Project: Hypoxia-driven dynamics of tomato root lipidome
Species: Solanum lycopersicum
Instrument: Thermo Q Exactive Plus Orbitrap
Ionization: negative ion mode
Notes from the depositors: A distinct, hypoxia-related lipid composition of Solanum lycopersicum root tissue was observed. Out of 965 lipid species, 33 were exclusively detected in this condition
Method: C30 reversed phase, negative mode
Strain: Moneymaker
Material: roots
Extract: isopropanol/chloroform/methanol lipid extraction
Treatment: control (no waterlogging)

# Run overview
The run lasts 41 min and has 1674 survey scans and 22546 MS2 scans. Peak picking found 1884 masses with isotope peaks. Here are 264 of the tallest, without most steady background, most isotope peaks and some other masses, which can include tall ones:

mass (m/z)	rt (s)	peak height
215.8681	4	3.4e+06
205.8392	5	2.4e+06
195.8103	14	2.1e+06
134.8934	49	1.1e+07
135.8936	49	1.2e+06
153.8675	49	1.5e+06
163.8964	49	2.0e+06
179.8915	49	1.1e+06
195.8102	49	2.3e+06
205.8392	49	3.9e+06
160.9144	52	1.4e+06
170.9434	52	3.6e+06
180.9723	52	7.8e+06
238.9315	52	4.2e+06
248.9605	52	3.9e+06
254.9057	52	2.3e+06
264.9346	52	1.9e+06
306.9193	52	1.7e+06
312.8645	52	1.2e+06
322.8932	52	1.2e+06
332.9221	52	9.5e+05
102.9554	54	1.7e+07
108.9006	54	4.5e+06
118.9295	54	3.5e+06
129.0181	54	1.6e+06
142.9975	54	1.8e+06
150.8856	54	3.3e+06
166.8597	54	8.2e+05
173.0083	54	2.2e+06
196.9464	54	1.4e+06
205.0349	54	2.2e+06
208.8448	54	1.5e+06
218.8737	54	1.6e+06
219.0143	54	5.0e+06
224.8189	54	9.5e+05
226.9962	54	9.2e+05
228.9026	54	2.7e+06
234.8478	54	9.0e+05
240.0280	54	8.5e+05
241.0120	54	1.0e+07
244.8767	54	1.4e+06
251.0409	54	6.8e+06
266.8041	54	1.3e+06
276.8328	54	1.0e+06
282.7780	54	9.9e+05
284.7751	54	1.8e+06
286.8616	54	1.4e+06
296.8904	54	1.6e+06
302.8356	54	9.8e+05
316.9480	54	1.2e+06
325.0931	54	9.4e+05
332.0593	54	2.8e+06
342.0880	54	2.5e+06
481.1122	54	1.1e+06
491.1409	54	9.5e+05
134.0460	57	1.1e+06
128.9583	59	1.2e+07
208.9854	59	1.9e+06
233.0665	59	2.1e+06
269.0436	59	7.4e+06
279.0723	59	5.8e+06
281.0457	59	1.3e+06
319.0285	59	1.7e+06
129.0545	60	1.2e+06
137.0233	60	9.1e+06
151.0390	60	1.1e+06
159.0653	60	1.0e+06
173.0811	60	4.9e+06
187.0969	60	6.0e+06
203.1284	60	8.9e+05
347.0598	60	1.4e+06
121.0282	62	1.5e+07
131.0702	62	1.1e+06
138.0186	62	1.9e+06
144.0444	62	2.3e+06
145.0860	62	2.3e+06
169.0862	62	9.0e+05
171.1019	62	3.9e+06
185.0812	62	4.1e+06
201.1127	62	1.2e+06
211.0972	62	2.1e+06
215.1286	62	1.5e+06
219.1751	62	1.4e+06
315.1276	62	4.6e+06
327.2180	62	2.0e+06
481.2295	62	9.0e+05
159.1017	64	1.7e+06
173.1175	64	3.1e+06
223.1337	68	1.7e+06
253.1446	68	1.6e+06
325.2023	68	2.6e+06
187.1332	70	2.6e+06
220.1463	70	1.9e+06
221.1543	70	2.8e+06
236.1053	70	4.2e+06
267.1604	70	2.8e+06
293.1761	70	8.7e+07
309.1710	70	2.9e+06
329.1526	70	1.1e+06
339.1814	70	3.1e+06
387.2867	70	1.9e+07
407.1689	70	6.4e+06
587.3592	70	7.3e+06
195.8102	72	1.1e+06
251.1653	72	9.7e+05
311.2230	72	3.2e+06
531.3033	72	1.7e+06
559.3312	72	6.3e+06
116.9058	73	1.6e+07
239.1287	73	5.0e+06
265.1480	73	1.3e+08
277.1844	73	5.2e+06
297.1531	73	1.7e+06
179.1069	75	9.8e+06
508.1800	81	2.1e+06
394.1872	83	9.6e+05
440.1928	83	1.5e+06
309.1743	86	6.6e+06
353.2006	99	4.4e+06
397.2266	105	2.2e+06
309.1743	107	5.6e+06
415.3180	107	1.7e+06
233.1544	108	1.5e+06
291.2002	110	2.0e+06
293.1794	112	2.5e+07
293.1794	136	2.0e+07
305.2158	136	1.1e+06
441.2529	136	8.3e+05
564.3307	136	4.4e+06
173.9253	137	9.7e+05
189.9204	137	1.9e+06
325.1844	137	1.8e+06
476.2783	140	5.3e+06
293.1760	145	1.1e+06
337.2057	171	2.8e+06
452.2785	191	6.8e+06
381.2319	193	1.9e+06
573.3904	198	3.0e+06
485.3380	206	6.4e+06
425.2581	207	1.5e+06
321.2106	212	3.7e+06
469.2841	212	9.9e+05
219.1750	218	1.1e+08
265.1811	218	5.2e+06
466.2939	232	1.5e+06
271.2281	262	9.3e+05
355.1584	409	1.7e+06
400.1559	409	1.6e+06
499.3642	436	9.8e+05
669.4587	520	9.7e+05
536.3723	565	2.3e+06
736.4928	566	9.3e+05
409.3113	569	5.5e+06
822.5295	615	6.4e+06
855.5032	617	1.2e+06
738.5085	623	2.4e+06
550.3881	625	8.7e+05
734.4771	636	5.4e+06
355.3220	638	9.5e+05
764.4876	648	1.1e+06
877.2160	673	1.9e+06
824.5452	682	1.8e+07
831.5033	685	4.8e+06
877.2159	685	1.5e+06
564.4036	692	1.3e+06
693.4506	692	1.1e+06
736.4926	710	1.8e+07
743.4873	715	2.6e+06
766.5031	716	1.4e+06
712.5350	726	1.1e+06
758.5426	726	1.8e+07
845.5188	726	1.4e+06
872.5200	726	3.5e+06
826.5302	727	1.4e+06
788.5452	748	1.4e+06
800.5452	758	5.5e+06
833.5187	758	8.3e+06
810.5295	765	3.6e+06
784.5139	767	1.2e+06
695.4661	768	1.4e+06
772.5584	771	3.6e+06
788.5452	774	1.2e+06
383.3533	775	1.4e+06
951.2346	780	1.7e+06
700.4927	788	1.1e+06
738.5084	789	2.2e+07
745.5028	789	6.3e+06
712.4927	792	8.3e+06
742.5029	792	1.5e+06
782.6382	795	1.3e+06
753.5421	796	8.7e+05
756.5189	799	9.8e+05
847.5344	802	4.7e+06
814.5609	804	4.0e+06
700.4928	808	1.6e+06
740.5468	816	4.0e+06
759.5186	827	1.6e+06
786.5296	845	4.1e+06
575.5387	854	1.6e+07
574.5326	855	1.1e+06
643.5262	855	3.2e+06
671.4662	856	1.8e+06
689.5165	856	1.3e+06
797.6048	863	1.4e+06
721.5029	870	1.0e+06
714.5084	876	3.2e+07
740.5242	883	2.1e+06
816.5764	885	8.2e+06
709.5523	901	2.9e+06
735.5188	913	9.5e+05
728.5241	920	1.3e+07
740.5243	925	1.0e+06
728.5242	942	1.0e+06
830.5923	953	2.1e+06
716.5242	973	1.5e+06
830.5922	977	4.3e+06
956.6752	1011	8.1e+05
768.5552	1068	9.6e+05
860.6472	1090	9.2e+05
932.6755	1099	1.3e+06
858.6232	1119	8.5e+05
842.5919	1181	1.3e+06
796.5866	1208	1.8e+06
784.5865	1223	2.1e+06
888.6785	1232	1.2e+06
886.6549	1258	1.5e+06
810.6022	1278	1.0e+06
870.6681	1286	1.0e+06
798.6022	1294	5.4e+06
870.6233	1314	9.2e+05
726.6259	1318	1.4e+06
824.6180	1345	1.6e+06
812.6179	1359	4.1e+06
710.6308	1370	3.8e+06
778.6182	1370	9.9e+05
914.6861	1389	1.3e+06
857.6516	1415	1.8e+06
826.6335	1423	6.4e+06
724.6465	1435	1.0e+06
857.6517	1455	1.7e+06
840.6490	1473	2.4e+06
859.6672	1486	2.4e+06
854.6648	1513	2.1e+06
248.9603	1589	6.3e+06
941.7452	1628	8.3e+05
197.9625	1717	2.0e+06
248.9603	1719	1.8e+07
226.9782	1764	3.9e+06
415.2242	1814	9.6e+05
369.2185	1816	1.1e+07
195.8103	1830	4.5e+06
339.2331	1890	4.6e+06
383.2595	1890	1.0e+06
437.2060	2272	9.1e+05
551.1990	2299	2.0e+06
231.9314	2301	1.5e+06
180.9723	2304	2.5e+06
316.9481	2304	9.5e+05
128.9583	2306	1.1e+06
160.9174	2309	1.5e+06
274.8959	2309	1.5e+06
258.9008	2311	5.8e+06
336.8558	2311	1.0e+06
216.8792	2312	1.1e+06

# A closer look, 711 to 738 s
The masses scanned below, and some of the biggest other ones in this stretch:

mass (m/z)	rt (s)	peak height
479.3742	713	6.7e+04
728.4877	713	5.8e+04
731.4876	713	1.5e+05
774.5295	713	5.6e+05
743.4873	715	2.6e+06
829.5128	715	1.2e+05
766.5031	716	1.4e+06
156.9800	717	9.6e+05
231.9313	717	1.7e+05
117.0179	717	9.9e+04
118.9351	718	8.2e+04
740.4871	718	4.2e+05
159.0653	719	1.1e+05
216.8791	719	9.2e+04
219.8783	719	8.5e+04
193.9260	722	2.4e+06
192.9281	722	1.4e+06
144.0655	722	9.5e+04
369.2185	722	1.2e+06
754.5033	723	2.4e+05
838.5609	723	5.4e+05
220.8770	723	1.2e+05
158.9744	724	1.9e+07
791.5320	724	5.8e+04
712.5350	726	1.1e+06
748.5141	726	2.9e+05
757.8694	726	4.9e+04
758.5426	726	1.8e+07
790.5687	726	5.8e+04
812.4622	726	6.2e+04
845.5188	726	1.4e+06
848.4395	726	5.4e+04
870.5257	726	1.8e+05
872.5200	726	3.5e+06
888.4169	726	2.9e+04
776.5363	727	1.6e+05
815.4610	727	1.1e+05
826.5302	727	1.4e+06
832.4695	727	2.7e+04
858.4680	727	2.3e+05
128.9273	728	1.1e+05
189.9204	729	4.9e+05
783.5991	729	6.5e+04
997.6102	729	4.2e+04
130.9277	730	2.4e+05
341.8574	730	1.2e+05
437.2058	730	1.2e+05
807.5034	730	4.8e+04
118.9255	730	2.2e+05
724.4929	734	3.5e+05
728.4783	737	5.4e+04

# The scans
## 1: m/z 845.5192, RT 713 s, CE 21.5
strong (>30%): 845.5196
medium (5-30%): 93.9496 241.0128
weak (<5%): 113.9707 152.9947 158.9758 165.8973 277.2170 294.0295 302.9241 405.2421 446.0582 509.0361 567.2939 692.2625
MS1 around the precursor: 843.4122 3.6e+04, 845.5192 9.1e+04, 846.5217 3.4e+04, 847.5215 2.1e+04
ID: Composition C44H78O13P-; not identified further. Likely class: Glycerophospholipids.
Fragment ions: 241.0128: C6H10O8P- | 277.2170: C18H29O2- | 294.0295: C13H11O6P-• | 405.2421: C20H38O6P- | 567.2939: C26H48O11P- | 845.5196: precursor

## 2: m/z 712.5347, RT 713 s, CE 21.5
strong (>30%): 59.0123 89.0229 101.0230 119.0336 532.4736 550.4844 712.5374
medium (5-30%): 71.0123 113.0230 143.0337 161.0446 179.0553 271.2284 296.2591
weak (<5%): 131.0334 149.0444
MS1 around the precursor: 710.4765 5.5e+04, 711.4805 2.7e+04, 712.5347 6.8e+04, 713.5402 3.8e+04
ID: Composition C40H74NO9-; not identified further.

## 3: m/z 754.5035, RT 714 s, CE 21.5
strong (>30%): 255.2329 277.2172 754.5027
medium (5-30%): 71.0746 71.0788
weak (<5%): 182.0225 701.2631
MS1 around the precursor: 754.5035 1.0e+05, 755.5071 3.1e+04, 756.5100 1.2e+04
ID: Candidate ion formulas, none certain: C41H73NO9P-, score 0.91. Top candidate: [M-H]- of C41H74NO9P. Assuming C41H73NO9P-: fragment formulas: 277.2172 C18H29O2-, 255.2329 C16H31O2-, 182.0225 C4H9NO5P-.

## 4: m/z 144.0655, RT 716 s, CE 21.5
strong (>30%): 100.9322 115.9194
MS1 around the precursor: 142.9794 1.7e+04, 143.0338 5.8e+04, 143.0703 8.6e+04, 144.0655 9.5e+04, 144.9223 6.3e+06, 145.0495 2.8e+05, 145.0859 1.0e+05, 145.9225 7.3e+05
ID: Reads as inorganic or metal-containing ion.

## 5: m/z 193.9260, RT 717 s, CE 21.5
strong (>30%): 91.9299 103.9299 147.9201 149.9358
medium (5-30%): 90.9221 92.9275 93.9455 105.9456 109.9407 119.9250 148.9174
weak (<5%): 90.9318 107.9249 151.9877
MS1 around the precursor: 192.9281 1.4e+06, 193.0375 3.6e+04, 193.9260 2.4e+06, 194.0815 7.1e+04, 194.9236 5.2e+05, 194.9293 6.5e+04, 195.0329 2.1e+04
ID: Reads as inorganic or metal-containing ion.

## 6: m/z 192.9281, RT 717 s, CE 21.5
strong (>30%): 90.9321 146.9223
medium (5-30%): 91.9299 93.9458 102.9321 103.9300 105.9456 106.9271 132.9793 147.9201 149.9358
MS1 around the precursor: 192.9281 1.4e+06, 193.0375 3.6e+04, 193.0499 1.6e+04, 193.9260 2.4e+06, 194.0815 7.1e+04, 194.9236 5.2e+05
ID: Reads as inorganic or metal-containing ion.

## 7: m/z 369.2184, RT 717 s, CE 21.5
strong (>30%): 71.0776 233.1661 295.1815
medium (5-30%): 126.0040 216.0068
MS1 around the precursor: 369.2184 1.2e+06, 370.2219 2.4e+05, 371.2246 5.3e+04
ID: Tentative composition C22H29N2O3-. A better scan would help confirm this.
Fragment ions: 233.1661: C14H21N2O- (loss of C8H8O2) | 295.1815: C19H23N2O- (loss of C3H6O2)

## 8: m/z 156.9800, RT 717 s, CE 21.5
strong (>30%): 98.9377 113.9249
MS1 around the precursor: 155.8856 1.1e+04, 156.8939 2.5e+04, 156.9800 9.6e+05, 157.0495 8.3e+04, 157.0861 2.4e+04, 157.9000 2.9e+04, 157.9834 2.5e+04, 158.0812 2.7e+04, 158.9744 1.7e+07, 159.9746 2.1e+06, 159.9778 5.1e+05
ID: Reads as inorganic or metal-containing ion.

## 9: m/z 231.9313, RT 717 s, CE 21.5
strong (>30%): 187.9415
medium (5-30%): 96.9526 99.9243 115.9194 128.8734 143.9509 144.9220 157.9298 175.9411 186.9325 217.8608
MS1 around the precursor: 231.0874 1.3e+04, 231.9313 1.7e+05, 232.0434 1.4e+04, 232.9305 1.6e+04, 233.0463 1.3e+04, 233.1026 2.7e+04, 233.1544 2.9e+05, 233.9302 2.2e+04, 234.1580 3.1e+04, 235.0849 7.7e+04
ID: Reads as inorganic or metal-containing ion.

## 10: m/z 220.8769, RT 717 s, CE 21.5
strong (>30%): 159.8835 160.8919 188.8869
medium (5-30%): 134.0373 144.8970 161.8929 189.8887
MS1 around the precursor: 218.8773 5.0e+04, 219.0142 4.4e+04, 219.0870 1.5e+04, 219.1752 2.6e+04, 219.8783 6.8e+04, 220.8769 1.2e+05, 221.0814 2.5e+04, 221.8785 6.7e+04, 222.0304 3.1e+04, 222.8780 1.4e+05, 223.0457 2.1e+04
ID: Reads as inorganic or metal-containing ion.

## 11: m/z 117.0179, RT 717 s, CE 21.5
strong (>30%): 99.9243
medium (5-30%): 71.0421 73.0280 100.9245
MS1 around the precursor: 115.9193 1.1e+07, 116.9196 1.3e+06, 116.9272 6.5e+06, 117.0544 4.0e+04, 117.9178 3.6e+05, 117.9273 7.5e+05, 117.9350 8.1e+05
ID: Reads as inorganic or metal-containing ion. The spectrum may be mixed.

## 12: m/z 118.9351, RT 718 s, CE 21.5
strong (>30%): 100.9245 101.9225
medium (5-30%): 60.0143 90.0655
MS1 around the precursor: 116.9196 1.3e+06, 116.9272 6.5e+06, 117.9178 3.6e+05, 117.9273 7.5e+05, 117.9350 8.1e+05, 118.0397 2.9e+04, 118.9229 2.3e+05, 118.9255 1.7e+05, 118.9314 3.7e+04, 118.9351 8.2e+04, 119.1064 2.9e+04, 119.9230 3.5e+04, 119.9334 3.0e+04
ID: Reads as inorganic or metal-containing ion. The spectrum may be mixed.

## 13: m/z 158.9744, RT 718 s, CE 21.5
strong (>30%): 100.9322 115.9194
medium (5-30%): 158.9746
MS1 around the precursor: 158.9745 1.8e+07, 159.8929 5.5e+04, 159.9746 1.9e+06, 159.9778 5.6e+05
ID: Reads as inorganic or metal-containing ion.

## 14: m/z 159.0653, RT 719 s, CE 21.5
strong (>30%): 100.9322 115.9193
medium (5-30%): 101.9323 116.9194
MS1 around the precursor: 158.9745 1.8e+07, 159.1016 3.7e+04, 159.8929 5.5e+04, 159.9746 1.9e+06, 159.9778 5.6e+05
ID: Reads as inorganic or metal-containing ion. The spectrum may be mixed.

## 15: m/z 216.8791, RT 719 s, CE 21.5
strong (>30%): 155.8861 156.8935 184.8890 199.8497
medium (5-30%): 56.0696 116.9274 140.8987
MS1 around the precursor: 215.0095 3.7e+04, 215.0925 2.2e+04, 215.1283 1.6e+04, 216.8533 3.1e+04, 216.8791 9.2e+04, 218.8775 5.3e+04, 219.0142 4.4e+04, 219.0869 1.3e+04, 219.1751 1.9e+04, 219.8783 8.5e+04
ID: Reads as inorganic or metal-containing ion.

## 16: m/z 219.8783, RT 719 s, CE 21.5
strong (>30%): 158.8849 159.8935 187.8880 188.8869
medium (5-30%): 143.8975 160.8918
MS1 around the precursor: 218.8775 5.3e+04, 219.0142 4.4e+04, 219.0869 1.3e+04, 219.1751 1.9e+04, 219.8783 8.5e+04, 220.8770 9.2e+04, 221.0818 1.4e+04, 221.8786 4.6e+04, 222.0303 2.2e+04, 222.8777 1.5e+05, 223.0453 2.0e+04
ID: Reads as inorganic or metal-containing ion.

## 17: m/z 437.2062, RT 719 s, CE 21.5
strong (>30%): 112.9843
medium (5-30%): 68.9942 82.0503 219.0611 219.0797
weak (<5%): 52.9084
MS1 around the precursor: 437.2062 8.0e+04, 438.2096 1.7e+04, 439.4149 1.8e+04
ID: Tentative composition C23H30N2NaO5-. This ion alone may not settle the call.

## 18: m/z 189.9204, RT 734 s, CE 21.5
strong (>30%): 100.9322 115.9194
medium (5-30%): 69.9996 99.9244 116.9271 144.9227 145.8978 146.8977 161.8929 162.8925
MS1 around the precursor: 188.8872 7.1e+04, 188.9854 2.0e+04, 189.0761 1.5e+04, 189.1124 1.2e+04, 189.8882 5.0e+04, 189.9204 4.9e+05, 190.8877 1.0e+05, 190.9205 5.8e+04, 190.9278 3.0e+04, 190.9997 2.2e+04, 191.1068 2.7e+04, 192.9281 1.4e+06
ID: Reads as inorganic or metal-containing ion.

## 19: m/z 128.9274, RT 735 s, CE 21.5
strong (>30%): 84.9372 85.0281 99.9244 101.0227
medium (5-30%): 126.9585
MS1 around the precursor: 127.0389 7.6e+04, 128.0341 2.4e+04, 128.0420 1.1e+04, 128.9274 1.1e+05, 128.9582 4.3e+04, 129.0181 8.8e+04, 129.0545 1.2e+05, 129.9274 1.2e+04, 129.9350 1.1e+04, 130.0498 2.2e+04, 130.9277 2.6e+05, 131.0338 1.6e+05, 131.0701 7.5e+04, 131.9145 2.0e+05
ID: Reads as inorganic or metal-containing ion. A better scan would help confirm this. The spectrum may be mixed.

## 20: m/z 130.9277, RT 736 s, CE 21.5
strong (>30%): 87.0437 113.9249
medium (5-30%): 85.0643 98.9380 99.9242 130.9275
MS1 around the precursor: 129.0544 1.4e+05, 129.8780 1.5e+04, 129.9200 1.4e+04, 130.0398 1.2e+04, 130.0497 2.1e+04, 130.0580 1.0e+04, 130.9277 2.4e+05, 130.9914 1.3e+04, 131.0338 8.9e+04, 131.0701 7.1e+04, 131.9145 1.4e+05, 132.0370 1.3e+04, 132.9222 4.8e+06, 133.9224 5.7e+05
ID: Reads as inorganic or metal-containing ion.

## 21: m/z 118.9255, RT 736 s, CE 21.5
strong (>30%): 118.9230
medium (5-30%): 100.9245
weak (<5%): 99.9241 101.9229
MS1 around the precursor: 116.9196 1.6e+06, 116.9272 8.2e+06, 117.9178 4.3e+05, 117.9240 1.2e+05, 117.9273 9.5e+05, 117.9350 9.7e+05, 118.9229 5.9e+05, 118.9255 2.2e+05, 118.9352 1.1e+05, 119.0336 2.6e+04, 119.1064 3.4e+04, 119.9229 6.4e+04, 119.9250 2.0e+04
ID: Reads as inorganic or metal-containing ion.

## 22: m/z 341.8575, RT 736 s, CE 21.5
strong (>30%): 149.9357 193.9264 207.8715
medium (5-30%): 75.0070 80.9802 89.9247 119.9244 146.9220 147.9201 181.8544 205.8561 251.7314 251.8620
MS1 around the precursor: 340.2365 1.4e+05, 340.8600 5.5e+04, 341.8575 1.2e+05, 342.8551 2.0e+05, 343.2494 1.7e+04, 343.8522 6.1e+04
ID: Reads as inorganic or metal-containing ion.

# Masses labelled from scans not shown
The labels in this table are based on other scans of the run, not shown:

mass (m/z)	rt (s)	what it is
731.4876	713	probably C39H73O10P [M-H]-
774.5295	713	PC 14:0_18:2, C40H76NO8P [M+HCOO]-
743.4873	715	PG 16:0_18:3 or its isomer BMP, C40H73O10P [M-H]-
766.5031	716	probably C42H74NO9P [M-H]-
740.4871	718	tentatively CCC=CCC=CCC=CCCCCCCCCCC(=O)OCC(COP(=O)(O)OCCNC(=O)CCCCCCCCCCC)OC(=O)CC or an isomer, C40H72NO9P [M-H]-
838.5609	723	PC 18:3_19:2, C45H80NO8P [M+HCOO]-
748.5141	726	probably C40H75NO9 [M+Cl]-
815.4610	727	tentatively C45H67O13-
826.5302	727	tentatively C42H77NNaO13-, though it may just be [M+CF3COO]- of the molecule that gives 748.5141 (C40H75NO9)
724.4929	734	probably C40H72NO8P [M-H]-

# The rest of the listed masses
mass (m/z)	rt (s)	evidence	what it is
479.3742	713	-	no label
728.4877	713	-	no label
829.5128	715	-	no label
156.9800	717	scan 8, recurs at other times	probably an inorganic or metal-containing ion (perhaps background, or a peak's tail)
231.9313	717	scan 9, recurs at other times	probably an inorganic or metal-containing ion (perhaps background, or a peak's tail)
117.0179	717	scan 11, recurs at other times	probably an inorganic or metal-containing ion (perhaps background, or a peak's tail)
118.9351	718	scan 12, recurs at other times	probably an inorganic or metal-containing ion (perhaps background, or a peak's tail)
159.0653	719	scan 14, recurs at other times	probably an inorganic or metal-containing ion (perhaps background, or a peak's tail)
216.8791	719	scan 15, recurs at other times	probably an inorganic or metal-containing ion (perhaps background, or a peak's tail)
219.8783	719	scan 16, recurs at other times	probably an inorganic or metal-containing ion (perhaps background, or a peak's tail)
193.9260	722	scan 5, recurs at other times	probably an inorganic or metal-containing ion (perhaps background, or a peak's tail)
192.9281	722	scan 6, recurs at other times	probably an inorganic or metal-containing ion (perhaps background, or a peak's tail)
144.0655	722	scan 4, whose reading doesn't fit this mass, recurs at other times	no label (perhaps background, or a peak's tail)
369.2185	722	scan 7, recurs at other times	tentatively C22H29N2O3- (perhaps background, or a peak's tail)
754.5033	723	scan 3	no label
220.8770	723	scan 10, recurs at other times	probably an inorganic or metal-containing ion (perhaps background, or a peak's tail)
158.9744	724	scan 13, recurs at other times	probably an inorganic or metal-containing ion (perhaps background, or a peak's tail)
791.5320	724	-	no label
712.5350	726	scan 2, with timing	probably [M-H]- of the molecule that gives 748.5141 (C40H75NO9)
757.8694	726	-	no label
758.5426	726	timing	probably [M+HCOO]- of the molecule that gives 748.5141 (C40H75NO9)
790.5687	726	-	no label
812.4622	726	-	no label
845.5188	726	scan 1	C44H78O13P-
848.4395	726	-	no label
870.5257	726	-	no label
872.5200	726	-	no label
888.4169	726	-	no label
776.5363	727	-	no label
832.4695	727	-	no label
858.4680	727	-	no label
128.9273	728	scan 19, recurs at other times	probably an inorganic or metal-containing ion (perhaps background, or a peak's tail)
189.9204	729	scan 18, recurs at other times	probably an inorganic or metal-containing ion (perhaps background, or a peak's tail)
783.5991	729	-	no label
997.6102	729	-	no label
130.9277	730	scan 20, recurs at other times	probably an inorganic or metal-containing ion (perhaps background, or a peak's tail)
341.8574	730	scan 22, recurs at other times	probably an inorganic or metal-containing ion (perhaps background, or a peak's tail)
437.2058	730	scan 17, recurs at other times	tentatively C23H30N2NaO5- (perhaps background, or a peak's tail)
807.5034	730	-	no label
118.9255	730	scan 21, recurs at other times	probably an inorganic or metal-containing ion (perhaps background, or a peak's tail)
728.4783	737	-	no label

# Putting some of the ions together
- At 726 s, 3 masses probably come from one molecule, C40H75NO9: 748.5141 [M+Cl]-, 712.5350 [M-H]- and 758.5426 [M+HCOO]-.